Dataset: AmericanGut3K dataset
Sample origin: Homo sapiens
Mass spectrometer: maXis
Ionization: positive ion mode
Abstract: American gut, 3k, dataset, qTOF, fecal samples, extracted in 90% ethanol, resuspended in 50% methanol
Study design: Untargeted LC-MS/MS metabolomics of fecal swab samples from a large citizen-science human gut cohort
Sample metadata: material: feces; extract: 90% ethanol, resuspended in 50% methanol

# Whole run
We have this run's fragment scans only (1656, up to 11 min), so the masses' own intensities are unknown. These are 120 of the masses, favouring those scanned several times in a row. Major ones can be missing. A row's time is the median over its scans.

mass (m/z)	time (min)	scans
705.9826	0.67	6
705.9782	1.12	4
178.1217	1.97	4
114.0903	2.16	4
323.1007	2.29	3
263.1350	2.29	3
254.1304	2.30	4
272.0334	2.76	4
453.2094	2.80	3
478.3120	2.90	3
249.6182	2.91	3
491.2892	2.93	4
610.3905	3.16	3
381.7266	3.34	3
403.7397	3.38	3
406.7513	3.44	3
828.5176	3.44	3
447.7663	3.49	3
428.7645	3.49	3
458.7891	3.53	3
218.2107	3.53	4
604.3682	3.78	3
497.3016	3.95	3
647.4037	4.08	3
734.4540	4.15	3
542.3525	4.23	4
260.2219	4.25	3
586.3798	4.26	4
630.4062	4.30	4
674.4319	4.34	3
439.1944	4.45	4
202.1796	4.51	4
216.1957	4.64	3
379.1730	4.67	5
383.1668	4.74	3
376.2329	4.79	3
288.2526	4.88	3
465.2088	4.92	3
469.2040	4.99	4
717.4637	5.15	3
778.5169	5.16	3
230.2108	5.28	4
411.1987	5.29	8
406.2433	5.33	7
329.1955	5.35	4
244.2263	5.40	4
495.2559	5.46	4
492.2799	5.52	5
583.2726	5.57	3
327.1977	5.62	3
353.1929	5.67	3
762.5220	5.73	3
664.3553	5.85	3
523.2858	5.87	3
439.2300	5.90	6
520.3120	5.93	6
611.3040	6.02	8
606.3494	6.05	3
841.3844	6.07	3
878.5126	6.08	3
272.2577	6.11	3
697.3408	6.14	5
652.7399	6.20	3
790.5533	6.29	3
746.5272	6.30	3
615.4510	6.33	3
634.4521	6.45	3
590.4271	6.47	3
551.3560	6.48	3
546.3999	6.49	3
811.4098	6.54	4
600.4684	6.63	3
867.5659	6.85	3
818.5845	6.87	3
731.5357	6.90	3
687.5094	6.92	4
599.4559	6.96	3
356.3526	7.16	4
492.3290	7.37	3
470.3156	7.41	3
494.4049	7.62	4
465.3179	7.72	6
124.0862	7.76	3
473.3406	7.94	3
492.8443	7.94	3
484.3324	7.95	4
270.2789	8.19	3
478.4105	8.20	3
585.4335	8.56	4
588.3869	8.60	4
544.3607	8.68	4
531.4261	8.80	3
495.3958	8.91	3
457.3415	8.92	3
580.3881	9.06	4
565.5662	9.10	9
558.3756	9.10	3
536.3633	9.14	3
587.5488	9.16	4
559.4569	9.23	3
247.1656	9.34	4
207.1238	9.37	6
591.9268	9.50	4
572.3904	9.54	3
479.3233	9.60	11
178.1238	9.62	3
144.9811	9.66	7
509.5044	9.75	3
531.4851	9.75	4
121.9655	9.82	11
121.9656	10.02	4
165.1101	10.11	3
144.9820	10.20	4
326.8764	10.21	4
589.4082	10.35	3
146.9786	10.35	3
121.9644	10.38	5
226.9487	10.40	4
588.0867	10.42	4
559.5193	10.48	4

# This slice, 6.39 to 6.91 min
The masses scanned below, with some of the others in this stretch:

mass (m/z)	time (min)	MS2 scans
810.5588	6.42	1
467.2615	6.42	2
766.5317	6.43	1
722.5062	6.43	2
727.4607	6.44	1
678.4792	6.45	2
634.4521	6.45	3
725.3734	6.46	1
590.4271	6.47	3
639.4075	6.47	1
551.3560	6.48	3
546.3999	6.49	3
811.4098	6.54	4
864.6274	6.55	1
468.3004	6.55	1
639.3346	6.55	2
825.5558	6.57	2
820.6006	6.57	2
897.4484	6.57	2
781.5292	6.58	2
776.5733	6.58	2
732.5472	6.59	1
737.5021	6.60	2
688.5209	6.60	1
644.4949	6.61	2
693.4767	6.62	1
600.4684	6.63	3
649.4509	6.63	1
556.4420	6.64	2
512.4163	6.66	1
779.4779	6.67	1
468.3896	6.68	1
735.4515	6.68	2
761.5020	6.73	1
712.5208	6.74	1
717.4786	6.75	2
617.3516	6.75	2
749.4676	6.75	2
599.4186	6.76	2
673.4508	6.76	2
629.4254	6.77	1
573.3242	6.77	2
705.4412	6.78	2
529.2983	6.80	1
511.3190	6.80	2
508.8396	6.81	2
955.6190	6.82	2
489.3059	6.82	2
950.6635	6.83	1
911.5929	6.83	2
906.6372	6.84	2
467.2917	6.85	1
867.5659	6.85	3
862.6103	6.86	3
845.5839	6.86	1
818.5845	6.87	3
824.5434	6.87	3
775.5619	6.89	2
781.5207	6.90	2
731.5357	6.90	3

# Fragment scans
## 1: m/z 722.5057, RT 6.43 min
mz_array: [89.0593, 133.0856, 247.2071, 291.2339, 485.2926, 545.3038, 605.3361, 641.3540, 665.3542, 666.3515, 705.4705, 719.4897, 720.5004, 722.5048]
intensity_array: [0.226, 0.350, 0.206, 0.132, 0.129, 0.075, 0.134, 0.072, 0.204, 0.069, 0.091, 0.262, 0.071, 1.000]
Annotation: [M+NH4]+ of C37H68O12; a weak lead is CCCCCCCCCc1ccc(OCCOCCOCCOCCOCCOCCOCCOCCOCCOCCOCCO)cc1 or something close to it.

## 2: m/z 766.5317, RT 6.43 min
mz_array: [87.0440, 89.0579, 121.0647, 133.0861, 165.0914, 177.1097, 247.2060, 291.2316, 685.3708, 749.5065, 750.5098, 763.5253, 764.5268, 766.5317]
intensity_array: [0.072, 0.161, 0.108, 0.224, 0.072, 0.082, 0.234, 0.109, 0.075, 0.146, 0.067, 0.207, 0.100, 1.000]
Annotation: Ion C39H76NO13+, likely [M+NH4]+ of C39H72O13; structure open.
Ranked candidates for C39H72O13 [M+NH4]+:
  CCCCCCCCCc1ccc(OCCOCCOCCOCCOCCOCCOCCOCCOCCOCCOCCOCCO)cc1: 47%
  other: 53%
Assigned peaks:
  766.5317: C39H76NO13+ precursor
  749.5065: C39H73O13+ (loss of NH3)
  291.2316: C19H31O2+
  247.2060: C17H27O+
  165.0914: C10H13O2+
  133.0861: C6H13O3+
  121.0647: C8H9O+
  87.0440: C4H7O2+

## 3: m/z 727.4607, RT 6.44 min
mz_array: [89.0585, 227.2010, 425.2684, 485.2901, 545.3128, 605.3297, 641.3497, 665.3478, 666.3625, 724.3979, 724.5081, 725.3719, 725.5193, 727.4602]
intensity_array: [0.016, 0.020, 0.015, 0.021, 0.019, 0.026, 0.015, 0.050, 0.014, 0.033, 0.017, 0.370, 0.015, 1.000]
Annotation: Appears at about the same time as scan 1, and together they fit one molecule, C37H68O12, as [M+NH4]+ there and [M+Na]+ here. The ion is then C37H68NaO12+.

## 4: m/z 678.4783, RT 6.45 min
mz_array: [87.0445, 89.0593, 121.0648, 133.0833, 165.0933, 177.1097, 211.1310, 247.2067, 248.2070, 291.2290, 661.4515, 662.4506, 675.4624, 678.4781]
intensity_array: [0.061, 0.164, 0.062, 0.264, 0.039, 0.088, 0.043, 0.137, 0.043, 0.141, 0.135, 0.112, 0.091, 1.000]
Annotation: The ion is C35H68NO11+. This scan alone may not settle the call.

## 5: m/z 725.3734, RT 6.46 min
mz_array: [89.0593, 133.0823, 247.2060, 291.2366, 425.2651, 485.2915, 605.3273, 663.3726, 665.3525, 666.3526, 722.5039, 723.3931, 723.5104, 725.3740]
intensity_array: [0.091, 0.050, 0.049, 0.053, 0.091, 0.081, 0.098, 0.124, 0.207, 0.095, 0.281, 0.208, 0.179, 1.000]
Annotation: Ion formula probably C35H58NaO14+. This scan alone may not settle the call.
Assigned peaks:
  725.3740: C35H58NaO14+ precursor
  663.3726: C34H56NaO11+ (loss of CH2O3)
  485.2915: C22H45O11+
  425.2651: C25H38NaO4+
  247.2060: C17H27O+
  89.0593: C4H9O2+

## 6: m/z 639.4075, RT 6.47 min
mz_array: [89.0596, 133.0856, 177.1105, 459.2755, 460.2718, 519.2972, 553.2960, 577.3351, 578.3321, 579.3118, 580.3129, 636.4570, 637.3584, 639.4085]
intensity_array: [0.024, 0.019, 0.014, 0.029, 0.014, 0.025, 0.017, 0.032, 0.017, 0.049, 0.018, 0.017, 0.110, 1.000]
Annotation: The ion is C33H60NaO10+. This ion alone may not settle the call.

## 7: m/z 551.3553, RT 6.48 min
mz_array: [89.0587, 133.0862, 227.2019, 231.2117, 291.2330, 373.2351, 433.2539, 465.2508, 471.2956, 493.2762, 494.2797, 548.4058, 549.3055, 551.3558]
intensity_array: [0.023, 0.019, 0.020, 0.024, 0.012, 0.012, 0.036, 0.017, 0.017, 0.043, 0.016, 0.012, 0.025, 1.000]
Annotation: Ion formula probably C29H52NaO8+. This ion alone may not settle the call.
Assigned peaks:
  551.3558: C29H52NaO8+ precursor
  493.2762: C25H42NaO8+ (loss of C4H10)
  471.2956: C25H43O8+ (loss of C4H9Na)
  433.2539: C23H38NaO6+
  373.2351: C21H34NaO4+
  291.2330: C19H31O2+
  231.2117: C17H27+

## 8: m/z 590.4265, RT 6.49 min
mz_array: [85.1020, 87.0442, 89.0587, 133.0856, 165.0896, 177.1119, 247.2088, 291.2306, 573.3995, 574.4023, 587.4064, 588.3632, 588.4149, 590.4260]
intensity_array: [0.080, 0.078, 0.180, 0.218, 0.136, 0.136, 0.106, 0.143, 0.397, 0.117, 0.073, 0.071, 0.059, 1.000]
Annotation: Ion C31H60NO9+, likely [M+NH4]+ of C31H56O9; structure open.
Ranked candidates for C31H56O9 [M+NH4]+:
  CCCCCCC(C)(C)c1ccc(OCCOCCOCCOCCOCCOCCOCCOCCO)cc1: 19%
  CCCCCCCCCc1ccc(OCCOCCOCCOCCOCCOCCOCCOCCO)cc1: 18%
  other: 63%
Assigned peaks:
  590.4260: C31H60NO9+ precursor
  573.3995: C31H57O9+ (loss of NH3)
  291.2306: C19H31O2+
  87.0442: C4H7O2+
  85.1020: C6H13+

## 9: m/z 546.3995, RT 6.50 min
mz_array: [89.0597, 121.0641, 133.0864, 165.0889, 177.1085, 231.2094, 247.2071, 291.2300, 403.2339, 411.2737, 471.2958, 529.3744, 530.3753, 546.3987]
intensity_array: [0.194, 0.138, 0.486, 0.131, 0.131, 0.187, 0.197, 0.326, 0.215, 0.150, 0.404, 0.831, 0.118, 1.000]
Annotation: Ion C29H56NO8+, likely [M+NH4]+ of C29H52O8; structure open. Class: Phenol ethers.
Ranked candidates for C29H52O8 [M+NH4]+:
  CCCCCCCCCc1ccc(OCCOCCOCCOCCOCCOCCOCCO)cc1: 45%
  CCCCCCCCCc1ccccc1OCCOCCOCCOCCOCCOCCOCCO: 5%
  other: 50%
Assigned peaks:
  546.3987: C29H56NO8+ precursor
  529.3744: C29H53O8+ (loss of NH3)
  403.2339: C20H35O8+
  291.2300: C19H31O2+
  231.2094: C17H27+
  121.0641: C8H9O+

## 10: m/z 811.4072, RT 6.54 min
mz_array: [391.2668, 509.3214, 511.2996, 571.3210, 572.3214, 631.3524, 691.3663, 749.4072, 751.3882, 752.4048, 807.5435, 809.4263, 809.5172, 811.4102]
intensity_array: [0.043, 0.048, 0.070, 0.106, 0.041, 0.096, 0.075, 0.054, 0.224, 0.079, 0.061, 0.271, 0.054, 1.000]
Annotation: Ion formula probably C39H64NaO16+. This scan alone may not settle the call.
Assigned peaks:
  811.4102: C39H64NaO16+ precursor
  749.4072: C38H62NaO13+ (loss of CH2O3)
  631.3524: C28H55O15+
  571.3210: C31H48NaO8+
  511.2996: C29H44NaO6+
  509.3214: C30H46NaO5+
  391.2668: C20H39O7+

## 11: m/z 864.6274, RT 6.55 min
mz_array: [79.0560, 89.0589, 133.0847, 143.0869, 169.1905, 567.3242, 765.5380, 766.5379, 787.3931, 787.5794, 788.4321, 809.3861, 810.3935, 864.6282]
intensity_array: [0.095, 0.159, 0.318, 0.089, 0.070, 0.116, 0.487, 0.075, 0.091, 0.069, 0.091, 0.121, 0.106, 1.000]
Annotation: [M+NH4]+ of C42H86O16; a weak lead is CCCCCCCCCCCCOCCOCCOCCOCCOCCOCCOCCOCCOCCOCCOCCOCCOCCOCCOCCO or something close to it. This scan alone may not settle the call.
Assigned peaks:
  864.6282: C42H90NO16+ precursor
  787.5794: C40H83O14+ (loss of C2H7NO2)
  765.5380: C40H77O13+
  133.0847: C6H13O3+
  89.0589: C4H9O2+

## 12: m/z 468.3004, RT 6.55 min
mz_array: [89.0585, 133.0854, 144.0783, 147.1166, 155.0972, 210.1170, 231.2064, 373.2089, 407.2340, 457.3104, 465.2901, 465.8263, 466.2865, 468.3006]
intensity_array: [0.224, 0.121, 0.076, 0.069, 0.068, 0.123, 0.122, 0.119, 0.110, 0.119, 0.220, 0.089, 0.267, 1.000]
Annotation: Small ions: 147.1166 C11H15+, 89.0585 C4H9O2+.

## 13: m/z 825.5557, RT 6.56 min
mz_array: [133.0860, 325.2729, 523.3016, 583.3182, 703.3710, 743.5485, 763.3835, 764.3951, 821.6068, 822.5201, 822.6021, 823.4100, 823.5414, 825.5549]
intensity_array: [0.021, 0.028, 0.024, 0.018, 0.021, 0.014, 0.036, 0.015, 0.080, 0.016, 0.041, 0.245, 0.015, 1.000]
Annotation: Ion formula probably C40H82NaO15+. This ion alone may not settle the call.

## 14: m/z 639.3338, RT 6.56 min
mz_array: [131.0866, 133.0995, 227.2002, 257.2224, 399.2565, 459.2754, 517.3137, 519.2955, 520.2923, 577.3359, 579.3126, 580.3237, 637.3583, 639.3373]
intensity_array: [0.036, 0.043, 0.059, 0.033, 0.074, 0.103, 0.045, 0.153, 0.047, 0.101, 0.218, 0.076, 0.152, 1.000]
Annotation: Ion formula probably C31H52NaO12+. This scan alone may not settle the call.
Assigned peaks:
  639.3373: C31H52NaO12+ precursor
  579.3126: C29H48NaO10+ (loss of C2H4O2)
  577.3359: C30H50NaO9+ (loss of CH2O3)
  519.2955: C29H43O8+
  399.2565: C18H39O9+
  227.2002: C14H27O2+

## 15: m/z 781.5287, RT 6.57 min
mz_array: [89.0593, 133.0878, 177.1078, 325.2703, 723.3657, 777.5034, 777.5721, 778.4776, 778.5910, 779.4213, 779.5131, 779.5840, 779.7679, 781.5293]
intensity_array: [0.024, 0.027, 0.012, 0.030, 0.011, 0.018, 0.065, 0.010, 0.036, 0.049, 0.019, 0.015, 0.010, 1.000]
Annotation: Ion formula probably C38H78NaO14+. This ion alone may not settle the call.

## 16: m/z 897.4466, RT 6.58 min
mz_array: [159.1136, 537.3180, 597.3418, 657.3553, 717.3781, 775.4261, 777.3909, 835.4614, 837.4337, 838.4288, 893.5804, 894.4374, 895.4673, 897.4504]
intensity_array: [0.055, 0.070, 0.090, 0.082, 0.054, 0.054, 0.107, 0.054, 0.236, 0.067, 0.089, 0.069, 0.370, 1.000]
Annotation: Neutral losses: C6H12O6 to 717.3781.

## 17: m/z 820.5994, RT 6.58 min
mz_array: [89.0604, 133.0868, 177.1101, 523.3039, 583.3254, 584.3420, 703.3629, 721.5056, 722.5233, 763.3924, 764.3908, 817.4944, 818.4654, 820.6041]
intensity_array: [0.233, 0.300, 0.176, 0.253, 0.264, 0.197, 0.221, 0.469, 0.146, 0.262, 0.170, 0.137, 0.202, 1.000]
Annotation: Small ions: 89.0604 C4H9O2+.

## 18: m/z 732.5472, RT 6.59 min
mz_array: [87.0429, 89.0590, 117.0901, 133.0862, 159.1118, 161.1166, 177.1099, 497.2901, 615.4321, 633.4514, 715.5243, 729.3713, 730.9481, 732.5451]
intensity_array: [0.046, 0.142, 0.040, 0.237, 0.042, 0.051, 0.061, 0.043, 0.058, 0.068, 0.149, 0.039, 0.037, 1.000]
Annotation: Ion formula probably C36H78NO13+. This scan alone may not settle the call.

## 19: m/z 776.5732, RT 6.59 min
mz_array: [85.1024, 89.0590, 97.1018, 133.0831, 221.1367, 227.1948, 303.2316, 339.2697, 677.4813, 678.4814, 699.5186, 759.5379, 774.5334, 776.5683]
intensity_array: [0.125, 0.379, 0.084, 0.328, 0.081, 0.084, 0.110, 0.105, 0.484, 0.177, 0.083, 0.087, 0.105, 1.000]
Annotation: Ion formula probably C38H82NO14+. This scan alone may not settle the call.
Assigned peaks:
  776.5683: C38H82NO14+ precursor
  678.4814: C35H68NO11+
  677.4813: C36H69O11+
  339.2697: C24H35O+
  303.2316: C20H31O2+
  221.1367: C10H21O5+
  97.1018: C7H13+
  89.0590: C4H9O2+

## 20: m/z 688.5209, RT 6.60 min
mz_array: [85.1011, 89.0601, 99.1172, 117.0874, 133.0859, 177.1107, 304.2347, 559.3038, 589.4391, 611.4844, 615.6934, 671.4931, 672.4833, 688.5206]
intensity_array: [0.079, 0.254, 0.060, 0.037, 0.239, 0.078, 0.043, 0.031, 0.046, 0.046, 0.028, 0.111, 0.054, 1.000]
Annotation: Ion C34H74NO12+, likely [M+NH4]+ of C34H70O12; structure open.
Ranked candidates for C34H70O12 [M+NH4]+:
  CCCCCCCCCCCCOCCOCCOCCOCCOCCOCCOCCOCCOCCOCCOCCO: 18%
  other: 82%
Assigned peaks:
  688.5206: C34H74NO12+ precursor
  671.4931: C34H71O12+ (loss of NH3)
  133.0859: C6H13O3+
  99.1172: C7H15+
  89.0601: C4H9O2+
  85.1011: C6H13+

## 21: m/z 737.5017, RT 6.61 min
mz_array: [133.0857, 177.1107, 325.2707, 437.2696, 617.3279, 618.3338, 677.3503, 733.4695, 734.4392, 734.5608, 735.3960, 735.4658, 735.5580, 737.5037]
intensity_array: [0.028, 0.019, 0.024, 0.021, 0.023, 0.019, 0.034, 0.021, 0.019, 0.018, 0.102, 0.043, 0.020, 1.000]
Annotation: Ion formula probably C36H74NaO13+. This ion alone may not settle the call.

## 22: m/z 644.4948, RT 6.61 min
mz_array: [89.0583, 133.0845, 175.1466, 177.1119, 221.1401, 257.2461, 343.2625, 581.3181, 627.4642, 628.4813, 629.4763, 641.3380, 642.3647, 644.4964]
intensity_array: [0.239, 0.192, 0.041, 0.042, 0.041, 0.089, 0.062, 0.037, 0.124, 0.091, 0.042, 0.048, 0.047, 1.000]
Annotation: The ion is C32H70NO11+. This scan alone may not settle the call.

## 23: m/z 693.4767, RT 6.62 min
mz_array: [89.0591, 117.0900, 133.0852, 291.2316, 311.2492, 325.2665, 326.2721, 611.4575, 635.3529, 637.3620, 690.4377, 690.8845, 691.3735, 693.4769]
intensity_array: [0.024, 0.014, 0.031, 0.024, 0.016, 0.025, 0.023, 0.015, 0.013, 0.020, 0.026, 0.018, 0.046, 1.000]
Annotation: Appears at about the same time as scan 20, and together they fit one molecule, C34H70O12, as [M+NH4]+ there and [M+Na]+ here. Without that clue: Ion formula probably C36H69O12+. This scan alone may not settle the call.

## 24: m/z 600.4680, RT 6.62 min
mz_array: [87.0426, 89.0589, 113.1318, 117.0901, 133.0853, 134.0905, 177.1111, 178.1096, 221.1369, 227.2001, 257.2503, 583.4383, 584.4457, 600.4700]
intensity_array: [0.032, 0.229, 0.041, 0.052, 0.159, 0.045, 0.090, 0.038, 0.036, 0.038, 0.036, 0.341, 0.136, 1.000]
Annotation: [M+NH4]+ of C30H62O10; a weak lead is Polidocanol, CCCCCCCCCCCCOCCOCCOCCOCCOCCOCCOCCOCCOCCO or something close to it.
Assigned peaks:
  600.4700: C30H66NO10+ precursor
  583.4383: C30H63O10+ (loss of NH3)
  227.2001: C14H27O2+
  221.1369: C10H21O5+
  133.0853: C6H13O3+
  117.0901: C6H13O2+
  113.1318: C8H17+
  89.0589: C4H9O2+

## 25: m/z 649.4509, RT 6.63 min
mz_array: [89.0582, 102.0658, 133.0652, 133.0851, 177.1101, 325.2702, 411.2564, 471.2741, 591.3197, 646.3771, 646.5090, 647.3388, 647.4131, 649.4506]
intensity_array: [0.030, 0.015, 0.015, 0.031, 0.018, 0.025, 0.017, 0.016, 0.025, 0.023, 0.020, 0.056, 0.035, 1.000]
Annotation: Ion formula probably C32H66NaO11+. This scan alone may not settle the call.

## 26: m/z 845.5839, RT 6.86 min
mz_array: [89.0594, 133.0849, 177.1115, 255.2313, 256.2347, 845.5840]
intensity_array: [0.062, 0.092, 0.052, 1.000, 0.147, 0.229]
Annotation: [M+H]+ of C42H84O16; a weak lead is CCCCCCCCCCCCCC(=O)OCCOCCOCCOCCOCCOCCOCCOCCOCCOCCOCCOCCOCCOCCO or something close to it.
Assigned peaks:
  845.5840: C42H85O16+ precursor
  255.2313: C16H31O2+
  133.0849: C6H13O3+
  89.0594: C4H9O2+

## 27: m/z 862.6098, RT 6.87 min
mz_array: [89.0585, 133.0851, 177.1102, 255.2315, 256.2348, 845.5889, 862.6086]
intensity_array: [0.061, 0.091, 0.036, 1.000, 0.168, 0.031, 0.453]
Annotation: Appears at about the same time as scan 26, and together they fit one molecule, C42H84O16, as [M+H]+ there and [M+NH4]+ here. [M+NH4]+ of C42H84O16; probably CCCCCCCCCCCCCC(=O)OCCOCCOCCOCCOCCOCCOCCOCCOCCOCCOCCOCCOCCOCCO or a near isomer.
Assigned peaks:
  862.6086: C42H88NO16+ precursor
  255.2315: C16H31O2+
  133.0851: C6H13O3+
  89.0585: C4H9O2+

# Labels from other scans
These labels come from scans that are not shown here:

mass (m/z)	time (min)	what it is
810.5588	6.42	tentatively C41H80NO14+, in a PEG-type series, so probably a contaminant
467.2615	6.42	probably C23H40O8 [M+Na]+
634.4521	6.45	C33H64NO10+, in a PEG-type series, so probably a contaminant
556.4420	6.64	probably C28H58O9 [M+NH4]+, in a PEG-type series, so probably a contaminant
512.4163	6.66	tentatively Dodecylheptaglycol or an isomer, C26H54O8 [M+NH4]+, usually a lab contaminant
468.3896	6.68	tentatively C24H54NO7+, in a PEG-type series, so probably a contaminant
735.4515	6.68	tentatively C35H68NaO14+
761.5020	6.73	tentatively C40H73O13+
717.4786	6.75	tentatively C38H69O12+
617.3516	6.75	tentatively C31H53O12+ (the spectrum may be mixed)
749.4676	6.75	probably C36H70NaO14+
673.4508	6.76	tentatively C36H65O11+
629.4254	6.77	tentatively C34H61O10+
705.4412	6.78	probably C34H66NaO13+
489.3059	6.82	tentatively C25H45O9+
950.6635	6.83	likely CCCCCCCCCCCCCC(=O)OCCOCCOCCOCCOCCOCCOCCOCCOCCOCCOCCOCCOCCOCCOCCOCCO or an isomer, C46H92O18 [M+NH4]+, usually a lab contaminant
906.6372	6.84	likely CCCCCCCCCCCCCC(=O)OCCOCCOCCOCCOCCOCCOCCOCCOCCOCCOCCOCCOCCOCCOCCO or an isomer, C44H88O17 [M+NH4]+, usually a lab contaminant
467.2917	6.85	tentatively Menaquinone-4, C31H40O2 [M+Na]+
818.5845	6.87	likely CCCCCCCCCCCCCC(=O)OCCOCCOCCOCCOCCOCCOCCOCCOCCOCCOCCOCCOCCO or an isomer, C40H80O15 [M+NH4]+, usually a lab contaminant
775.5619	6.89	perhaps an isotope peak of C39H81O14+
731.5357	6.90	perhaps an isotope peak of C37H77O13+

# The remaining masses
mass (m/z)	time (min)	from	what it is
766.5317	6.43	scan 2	probably C39H72O13 [M+NH4]+, in a PEG-type series, so probably a contaminant
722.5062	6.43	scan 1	tentatively CCCCCCCCCc1ccc(OCCOCCOCCOCCOCCOCCOCCOCCOCCOCCOCCO)cc1 or an isomer, C37H68O12 [M+NH4]+, usually a lab contaminant
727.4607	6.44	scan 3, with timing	probably [M+Na]+ of the molecule that gives 722.5062 (C37H68O12), usually a lab contaminant
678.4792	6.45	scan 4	probably C35H68NO11+, in a PEG-type series, so probably a contaminant
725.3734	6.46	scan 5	tentatively C35H58NaO14+
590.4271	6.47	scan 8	probably C31H56O9 [M+NH4]+, in a PEG-type series, so probably a contaminant
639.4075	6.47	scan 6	probably C33H60NaO10+
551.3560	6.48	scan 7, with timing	probably [M+Na]+ of the molecule that gives 546.3999 (C29H52O8), in a PEG-type series, so probably a contaminant
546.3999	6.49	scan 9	probably C29H52O8 [M+NH4]+, in a PEG-type series, so probably a contaminant
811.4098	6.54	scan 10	tentatively C39H64NaO16+
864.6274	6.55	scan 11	tentatively CCCCCCCCCCCCOCCOCCOCCOCCOCCOCCOCCOCCOCCOCCOCCOCCOCCOCCOCCO or an isomer, C42H86O16 [M+NH4]+, usually a lab contaminant
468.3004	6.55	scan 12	unassigned
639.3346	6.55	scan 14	tentatively C31H52NaO12+
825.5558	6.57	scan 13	tentatively C40H82NaO15+
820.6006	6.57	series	probably a PEG-type polymer or detergent, one of a series with steps of C2H4O
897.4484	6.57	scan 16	unassigned
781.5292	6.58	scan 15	tentatively C38H78NaO14+
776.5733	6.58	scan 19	tentatively C38H82NO14+, in a PEG-type series, so probably a contaminant
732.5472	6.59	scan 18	tentatively C36H78NO13+, in a PEG-type series, so probably a contaminant
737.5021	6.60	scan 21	tentatively C36H74NaO13+
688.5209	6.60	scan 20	probably C34H70O12 [M+NH4]+, in a PEG-type series, so probably a contaminant
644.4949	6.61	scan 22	probably C32H70NO11+, in a PEG-type series, so probably a contaminant
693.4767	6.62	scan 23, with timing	tentatively C36H69O12+, though it may just be [M+Na]+ of the molecule that gives 688.5209 (C34H70O12)
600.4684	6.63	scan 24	tentatively Polidocanol or an isomer, C30H62O10 [M+NH4]+, usually a lab contaminant
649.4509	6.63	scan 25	tentatively C32H66NaO11+
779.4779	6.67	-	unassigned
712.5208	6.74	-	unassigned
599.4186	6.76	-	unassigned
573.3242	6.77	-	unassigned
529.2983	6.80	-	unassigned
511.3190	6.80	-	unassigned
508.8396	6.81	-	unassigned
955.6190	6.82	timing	probably [M+Na]+ of the molecule that gives 950.6635 (C46H92O18), usually a lab contaminant
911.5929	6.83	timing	probably [M+Na]+ of the molecule that gives 906.6372 (C44H88O17), usually a lab contaminant
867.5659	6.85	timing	probably [M+Na]+ of the molecule that gives 862.6103 (C42H84O16), usually a lab contaminant
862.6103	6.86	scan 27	likely CCCCCCCCCCCCCC(=O)OCCOCCOCCOCCOCCOCCOCCOCCOCCOCCOCCOCCOCCOCCO or an isomer, C42H84O16 [M+NH4]+, usually a lab contaminant
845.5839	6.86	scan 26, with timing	probably [M+H]+ of the molecule that gives 862.6103 (C42H84O16), usually a lab contaminant
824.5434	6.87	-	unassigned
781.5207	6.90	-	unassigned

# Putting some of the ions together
- At 6.43 min, 2 masses probably come from one molecule, tentatively CCCCCCCCCc1ccc(OCCOCCOCCOCCOCCOCCOCCOCCOCCOCCOCCO)cc1 or an isomer (C37H68O12), usually a lab contaminant: 722.5062 [M+NH4]+ and 727.4607 [M+Na]+.
- At 6.49 min, 2 masses probably come from one molecule, C29H52O8, in a PEG-type series, so probably a contaminant: 546.3999 [M+NH4]+ and 551.3560 [M+Na]+.
- At 6.83 min, 2 masses probably come from one molecule, likely CCCCCCCCCCCCCC(=O)OCCOCCOCCOCCOCCOCCOCCOCCOCCOCCOCCOCCOCCOCCOCCOCCO or an isomer (C46H92O18), usually a lab contaminant: 950.6635 [M+NH4]+ and 955.6190 [M+Na]+.
- At 6.84 min, 2 masses probably come from one molecule, likely CCCCCCCCCCCCCC(=O)OCCOCCOCCOCCOCCOCCOCCOCCOCCOCCOCCOCCOCCOCCOCCO or an isomer (C44H88O17), usually a lab contaminant: 906.6372 [M+NH4]+ and 911.5929 [M+Na]+.
- At 6.86 min, 3 masses probably come from one molecule, likely CCCCCCCCCCCCCC(=O)OCCOCCOCCOCCOCCOCCOCCOCCOCCOCCOCCOCCOCCOCCO or an isomer (C42H84O16), usually a lab contaminant: 862.6103 [M+NH4]+, 845.5839 [M+H]+ and 867.5659 [M+Na]+.